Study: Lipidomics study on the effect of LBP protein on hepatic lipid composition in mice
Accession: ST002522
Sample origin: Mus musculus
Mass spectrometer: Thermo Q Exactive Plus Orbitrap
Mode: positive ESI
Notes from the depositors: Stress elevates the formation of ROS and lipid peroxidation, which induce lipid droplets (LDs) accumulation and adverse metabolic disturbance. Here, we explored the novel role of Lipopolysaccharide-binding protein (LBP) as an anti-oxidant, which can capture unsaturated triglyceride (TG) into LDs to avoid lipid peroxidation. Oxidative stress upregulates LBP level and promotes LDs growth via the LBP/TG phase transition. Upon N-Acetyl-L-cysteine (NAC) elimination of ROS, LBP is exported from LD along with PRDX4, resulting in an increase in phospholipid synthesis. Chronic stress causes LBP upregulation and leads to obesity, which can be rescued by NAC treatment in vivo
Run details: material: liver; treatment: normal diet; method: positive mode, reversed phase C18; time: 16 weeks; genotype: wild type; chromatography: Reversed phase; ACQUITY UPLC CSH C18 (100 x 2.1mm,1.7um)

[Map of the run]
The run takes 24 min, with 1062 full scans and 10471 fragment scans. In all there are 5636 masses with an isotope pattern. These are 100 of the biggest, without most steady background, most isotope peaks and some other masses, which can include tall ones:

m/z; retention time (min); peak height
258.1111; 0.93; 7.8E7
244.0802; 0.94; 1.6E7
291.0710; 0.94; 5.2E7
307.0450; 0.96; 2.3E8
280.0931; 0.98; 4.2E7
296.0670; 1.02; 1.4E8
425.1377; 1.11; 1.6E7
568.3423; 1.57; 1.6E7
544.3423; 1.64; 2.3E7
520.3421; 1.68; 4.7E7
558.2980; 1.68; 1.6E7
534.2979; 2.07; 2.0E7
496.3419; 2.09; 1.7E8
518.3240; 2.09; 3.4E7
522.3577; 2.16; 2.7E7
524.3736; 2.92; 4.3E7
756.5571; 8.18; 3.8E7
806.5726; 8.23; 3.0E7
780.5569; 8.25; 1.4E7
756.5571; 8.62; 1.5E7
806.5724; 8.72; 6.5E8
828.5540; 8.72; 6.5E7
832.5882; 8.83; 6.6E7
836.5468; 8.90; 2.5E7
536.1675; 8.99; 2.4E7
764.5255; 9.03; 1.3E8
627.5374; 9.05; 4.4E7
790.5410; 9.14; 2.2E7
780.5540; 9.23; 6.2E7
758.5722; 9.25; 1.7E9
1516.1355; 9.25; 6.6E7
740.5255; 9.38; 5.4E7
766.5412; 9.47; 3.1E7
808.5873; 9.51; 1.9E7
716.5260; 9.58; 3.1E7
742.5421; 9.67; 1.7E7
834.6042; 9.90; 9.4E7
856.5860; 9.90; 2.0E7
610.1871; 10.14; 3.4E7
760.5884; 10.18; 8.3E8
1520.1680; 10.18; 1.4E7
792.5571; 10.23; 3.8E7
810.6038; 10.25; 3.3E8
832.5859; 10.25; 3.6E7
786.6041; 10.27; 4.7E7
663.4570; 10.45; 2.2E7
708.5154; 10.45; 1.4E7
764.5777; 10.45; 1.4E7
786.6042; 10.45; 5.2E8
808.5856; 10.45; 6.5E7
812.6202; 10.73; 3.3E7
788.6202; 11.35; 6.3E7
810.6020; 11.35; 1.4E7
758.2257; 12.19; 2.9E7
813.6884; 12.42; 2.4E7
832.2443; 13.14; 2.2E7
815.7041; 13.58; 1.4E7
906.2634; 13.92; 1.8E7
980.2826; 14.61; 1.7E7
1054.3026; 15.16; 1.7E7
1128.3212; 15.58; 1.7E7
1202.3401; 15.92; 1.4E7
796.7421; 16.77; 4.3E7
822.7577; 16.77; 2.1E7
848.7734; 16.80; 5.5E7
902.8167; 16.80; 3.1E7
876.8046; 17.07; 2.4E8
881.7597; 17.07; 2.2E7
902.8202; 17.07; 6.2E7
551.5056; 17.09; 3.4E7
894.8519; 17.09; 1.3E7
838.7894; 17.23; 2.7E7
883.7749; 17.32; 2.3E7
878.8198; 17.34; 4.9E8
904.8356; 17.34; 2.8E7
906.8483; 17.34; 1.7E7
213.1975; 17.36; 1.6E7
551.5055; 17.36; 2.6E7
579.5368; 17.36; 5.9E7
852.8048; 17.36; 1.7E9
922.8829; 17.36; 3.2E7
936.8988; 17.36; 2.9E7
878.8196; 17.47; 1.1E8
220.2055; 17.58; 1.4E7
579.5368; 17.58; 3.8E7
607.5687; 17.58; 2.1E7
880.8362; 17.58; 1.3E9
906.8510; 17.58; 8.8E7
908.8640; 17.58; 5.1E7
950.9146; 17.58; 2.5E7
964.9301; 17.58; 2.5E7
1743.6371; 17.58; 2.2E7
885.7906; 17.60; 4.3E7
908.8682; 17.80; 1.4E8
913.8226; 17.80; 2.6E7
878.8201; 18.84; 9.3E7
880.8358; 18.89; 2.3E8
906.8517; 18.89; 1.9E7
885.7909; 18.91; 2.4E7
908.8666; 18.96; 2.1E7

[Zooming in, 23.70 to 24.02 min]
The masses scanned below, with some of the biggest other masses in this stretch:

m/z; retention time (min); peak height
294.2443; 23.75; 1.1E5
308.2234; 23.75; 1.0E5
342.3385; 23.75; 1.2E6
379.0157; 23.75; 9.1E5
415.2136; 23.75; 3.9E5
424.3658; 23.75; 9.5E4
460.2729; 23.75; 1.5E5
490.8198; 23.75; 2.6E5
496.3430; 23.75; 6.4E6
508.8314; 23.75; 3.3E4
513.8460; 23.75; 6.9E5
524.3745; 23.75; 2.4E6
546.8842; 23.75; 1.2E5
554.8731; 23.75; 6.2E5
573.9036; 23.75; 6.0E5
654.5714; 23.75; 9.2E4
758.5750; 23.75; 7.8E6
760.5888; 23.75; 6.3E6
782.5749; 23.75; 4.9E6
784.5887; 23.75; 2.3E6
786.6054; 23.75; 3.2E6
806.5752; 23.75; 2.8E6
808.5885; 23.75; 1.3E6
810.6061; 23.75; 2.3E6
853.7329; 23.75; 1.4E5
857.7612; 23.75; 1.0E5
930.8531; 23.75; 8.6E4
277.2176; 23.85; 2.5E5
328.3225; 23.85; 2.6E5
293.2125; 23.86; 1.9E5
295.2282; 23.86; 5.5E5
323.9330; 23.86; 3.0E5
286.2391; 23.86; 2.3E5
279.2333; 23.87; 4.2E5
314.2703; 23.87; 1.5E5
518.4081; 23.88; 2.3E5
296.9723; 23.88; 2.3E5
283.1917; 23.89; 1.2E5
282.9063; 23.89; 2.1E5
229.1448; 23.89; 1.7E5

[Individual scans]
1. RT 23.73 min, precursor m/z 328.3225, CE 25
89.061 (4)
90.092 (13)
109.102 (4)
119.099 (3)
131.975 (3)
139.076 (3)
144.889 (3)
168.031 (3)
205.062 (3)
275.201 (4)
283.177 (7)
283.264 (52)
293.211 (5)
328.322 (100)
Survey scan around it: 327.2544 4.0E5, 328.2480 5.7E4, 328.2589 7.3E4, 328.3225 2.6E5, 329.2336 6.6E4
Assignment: Mass differences fit C2H7N to 283.264. The ion is C20H42NO2+.

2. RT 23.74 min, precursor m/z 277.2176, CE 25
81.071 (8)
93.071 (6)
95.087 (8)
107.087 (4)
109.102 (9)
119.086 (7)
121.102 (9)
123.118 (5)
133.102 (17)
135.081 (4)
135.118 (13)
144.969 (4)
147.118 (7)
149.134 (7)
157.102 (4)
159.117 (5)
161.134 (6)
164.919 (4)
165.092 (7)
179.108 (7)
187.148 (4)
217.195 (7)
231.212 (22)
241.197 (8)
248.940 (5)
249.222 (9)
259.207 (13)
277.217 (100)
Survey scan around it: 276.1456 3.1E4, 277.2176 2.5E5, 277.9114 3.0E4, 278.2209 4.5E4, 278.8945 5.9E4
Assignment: Mass differences fit H2O to 259.207, 2 H2O to 241.197, CH2O2 to 231.212. The ion is C18H29O2+.

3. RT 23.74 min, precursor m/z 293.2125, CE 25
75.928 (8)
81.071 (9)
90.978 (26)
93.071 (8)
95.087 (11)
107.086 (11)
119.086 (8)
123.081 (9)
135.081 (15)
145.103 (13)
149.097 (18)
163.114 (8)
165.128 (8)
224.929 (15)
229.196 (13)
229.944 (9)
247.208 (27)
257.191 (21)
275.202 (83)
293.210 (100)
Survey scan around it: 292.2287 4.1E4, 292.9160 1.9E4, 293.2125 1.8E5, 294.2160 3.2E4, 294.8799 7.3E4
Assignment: Mass differences fit CH2O2 to 247.208, CH2O2 + H2O to 229.196. Low-mass fragments fit 145.103 C11H13+, 123.081 C8H11O+, 107.086 C8H11+, 95.087 C7H11+, 81.071 C6H9+.

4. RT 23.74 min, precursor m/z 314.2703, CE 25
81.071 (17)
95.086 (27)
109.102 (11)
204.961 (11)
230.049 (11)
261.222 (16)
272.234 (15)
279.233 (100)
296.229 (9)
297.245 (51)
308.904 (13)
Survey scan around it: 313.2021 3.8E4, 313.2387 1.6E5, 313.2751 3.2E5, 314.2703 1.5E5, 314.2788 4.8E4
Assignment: Mass differences fit NH3 to 297.245. Assigned product ions: 297.245 C18H33O3+, 95.086 C7H11+. The ion is C18H36NO3+.

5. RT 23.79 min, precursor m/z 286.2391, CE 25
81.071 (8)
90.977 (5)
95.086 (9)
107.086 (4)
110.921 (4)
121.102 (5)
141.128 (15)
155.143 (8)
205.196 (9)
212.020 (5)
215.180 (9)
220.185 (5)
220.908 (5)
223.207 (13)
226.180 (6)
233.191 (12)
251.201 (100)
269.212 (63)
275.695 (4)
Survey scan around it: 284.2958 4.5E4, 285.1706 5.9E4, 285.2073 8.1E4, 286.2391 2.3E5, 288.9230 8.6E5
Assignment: Ion C16H32NO3+, likely [M+NH4]+ of C16H28O3; structure open.

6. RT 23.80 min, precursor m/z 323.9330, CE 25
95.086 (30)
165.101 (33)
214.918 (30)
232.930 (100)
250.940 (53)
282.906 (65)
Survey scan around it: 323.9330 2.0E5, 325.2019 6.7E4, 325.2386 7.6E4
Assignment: Likely inorganic or metal-containing ion.

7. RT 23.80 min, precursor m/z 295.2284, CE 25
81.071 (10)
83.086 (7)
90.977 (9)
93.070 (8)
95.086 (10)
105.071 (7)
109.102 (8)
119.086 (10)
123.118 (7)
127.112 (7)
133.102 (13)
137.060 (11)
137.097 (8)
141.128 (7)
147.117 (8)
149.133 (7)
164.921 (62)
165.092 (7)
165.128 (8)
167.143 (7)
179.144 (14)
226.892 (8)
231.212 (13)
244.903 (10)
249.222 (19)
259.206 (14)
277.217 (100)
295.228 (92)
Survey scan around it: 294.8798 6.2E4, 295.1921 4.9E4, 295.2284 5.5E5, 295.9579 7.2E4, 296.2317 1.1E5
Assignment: Mass differences fit CH2O2 + H2O to 231.212. Fragments: 249.222 C17H29O+, 179.144 C12H19O+. The ion is C18H31O3+.

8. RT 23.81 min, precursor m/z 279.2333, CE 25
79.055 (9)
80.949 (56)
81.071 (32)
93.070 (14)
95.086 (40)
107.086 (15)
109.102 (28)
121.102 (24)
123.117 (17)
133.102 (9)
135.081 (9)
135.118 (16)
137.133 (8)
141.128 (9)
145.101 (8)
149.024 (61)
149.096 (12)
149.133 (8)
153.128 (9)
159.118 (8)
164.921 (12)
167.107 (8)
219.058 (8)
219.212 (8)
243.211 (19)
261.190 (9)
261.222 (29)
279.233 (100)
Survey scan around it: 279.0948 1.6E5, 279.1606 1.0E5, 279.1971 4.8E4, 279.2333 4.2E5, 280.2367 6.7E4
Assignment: Assigned ions: 109.102 C8H13+, 95.086 C7H11+, 81.071 C6H9+. The ion is C18H31O2+. Class: Fatty Acyls. The spectrum may be mixed.

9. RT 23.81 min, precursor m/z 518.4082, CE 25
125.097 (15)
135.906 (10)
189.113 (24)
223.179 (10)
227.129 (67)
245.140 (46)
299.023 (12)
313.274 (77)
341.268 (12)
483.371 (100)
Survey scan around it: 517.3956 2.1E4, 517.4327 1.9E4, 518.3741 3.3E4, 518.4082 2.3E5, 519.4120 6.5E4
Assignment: Tentative composition C28H56NO7+.

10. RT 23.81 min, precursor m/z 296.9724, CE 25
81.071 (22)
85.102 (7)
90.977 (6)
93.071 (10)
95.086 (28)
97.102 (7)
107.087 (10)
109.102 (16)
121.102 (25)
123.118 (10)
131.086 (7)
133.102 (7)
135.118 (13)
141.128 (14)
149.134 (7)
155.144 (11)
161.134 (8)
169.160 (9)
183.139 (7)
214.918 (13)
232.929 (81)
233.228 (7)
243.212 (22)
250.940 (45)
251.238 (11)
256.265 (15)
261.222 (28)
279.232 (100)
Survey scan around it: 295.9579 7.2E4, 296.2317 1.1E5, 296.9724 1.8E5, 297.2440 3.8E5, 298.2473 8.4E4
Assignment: Low-mass fragments fit 95.086 C7H11+, 93.071 C7H9+, 85.102 C6H13+, 81.071 C6H9+. The spectrum may be mixed.

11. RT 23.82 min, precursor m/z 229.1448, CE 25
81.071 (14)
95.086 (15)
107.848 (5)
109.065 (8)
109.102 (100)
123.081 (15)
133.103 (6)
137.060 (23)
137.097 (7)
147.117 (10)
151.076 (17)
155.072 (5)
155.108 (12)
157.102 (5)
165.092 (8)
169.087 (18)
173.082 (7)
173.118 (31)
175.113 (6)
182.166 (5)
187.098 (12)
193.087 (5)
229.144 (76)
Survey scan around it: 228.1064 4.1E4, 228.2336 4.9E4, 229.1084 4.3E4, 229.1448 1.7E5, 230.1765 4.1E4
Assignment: Mass differences fit C3H6 to 187.098. Low-mass fragments fit 155.108 C9H15O2+, 123.081 C8H11O+, 109.102 C8H13+, 95.086 C7H11+, 81.071 C6H9+.

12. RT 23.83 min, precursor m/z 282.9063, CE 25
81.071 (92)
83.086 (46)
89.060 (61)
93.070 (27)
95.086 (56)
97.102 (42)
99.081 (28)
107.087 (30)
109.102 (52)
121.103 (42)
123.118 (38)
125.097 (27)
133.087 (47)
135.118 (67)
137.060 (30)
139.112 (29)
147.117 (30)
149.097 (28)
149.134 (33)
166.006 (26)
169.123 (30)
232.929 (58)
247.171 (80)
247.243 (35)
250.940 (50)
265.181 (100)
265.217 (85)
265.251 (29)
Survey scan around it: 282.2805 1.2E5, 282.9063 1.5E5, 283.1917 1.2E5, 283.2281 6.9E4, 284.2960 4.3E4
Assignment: Low-mass fragments fit 81.071 C6H9+. The spectrum may be mixed.

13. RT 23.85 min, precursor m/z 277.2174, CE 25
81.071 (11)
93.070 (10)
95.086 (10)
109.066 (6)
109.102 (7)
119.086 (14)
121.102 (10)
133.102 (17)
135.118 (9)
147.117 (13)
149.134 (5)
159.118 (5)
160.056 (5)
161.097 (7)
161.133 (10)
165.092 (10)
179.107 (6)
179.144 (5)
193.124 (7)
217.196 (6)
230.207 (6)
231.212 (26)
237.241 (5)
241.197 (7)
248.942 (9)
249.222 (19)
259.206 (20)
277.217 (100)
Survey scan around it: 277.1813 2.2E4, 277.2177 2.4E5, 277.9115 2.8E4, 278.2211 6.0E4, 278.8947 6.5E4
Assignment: Mass differences fit CO to 249.222, 2 H2O to 241.197, CH2O2 to 231.212, C2H4O2 to 217.196. Low-mass fragments fit 133.102 C10H13+, 119.086 C9H11+, 95.086 C7H11+, 93.070 C7H9+, 81.071 C6H9+.

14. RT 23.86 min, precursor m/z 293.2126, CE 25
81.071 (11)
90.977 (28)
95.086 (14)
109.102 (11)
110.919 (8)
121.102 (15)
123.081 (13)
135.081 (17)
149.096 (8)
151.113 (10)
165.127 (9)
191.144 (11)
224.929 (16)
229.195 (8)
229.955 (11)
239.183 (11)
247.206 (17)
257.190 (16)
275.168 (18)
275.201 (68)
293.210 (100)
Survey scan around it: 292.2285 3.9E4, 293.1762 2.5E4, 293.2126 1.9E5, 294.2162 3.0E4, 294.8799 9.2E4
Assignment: Low-mass fragments fit 151.113 C10H15O+, 135.081 C9H11O+, 109.102 C8H13+, 95.086 C7H11+, 81.071 C6H9+.

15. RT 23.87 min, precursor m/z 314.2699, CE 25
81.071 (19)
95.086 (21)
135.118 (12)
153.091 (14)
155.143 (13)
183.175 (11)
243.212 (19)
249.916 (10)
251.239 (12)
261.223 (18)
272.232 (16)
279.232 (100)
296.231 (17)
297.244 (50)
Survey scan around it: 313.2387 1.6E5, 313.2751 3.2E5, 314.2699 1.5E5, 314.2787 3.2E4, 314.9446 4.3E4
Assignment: Mass differences fit NH3 to 297.244. The ion is C18H36NO3+.

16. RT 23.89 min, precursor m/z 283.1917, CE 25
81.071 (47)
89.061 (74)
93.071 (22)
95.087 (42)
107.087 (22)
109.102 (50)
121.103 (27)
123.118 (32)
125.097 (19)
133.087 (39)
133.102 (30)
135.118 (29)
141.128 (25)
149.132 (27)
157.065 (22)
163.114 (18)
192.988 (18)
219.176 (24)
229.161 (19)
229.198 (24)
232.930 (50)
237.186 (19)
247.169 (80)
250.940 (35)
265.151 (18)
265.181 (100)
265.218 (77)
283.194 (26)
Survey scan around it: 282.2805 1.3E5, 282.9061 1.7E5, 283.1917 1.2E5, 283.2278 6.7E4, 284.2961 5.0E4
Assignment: Mass differences fit H2O to 265.181. Assigned ions: 265.181 C16H25O3+, 109.102 C8H13+. Ion C16H27O4+, likely [M+H]+ of C16H26O4; structure open. The spectrum may be mixed.

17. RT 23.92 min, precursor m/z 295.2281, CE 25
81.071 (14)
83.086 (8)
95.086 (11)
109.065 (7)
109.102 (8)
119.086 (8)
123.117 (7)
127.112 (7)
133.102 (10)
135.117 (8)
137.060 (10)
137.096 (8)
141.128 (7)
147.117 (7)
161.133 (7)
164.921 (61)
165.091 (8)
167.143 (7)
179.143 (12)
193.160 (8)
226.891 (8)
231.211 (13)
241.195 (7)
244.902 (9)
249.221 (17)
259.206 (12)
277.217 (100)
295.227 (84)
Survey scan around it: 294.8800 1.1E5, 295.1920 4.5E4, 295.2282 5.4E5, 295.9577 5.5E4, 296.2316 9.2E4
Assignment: Low-mass fragments fit 133.102 C10H13+, 119.086 C9H11+, 109.102 C8H13+, 95.086 C7H11+, 81.071 C6H9+.

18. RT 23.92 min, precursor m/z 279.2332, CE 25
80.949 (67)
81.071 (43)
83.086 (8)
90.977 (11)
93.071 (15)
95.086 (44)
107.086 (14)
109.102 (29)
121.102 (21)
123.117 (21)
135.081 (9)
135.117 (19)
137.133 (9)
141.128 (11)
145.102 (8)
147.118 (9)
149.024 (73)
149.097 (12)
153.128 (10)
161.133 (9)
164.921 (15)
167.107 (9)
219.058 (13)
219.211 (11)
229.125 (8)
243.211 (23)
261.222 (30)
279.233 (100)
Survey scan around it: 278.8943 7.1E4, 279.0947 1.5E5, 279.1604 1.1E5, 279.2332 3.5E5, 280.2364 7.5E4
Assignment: Assigned product ions: 95.086 C7H11+, 81.071 C6H9+. The ion is C18H31O2+. Class: Fatty Acyls. The spectrum may be mixed.

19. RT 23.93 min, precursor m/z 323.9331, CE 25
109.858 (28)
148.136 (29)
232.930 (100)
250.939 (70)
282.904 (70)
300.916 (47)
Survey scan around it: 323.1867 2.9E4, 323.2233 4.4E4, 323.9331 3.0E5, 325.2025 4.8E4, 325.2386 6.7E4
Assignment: Likely inorganic or metal-containing ion.

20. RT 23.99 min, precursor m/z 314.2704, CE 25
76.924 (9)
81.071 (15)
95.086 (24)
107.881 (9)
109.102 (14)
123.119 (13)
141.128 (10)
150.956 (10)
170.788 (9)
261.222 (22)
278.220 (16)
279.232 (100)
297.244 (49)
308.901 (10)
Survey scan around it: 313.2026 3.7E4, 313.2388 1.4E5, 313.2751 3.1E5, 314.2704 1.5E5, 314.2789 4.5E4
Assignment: Assigned product ions: 109.102 C8H13+, 95.086 C7H11+, 81.071 C6H9+. The ion is C18H36NO3+. The spectrum may be mixed.

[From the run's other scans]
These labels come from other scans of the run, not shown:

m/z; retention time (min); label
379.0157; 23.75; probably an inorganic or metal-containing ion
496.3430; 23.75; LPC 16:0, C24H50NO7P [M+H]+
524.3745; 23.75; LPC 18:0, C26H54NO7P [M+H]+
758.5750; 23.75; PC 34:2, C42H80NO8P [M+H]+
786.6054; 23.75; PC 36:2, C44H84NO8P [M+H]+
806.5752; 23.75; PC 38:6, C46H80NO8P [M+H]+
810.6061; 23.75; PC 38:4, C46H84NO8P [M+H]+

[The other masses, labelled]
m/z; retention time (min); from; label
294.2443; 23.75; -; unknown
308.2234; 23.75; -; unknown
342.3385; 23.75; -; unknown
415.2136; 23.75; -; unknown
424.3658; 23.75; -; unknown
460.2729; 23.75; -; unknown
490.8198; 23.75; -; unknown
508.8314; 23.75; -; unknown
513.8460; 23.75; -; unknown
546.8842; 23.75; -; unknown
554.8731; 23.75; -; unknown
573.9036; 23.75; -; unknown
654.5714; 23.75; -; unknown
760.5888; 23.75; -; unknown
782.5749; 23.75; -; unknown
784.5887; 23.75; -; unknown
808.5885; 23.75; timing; probably [M+Na]+ of the molecule that gives 786.6054 (PC 36:2)
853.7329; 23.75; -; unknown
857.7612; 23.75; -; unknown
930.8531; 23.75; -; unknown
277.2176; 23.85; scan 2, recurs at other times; C18H29O2+ (perhaps background, or a peak's tail)
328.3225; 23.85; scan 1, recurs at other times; probably C20H42NO2+ (perhaps background, or a peak's tail)
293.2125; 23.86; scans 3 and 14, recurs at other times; unknown (perhaps background, or a peak's tail)
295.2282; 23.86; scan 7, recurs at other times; probably C18H31O3+ (perhaps background, or a peak's tail)
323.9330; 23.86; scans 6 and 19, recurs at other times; probably an inorganic or metal-containing ion (perhaps background, or a peak's tail)
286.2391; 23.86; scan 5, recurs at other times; probably C16H28O3 [M+NH4]+ (perhaps background, or a peak's tail)
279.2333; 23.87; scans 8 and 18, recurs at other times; C18H31O2+ (the spectrum may be mixed) (perhaps background, or a peak's tail)
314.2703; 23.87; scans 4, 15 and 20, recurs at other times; probably C18H36NO3+ (perhaps background, or a peak's tail)
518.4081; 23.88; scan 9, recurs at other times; tentatively C28H56NO7+ (perhaps background, or a peak's tail)
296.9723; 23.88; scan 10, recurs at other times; unknown (perhaps background, or a peak's tail)
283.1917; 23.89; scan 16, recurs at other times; probably C16H26O4 [M+H]+ (the spectrum may be mixed) (perhaps background, or a peak's tail)
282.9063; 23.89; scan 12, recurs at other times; unknown (perhaps background, or a peak's tail)
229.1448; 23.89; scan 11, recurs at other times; unknown (perhaps background, or a peak's tail)

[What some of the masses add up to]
- At 23.75 min, 2 masses probably come from one molecule, PC 36:2 (C44H84NO8P): 786.6054 [M+H]+ and 808.5885 [M+Na]+.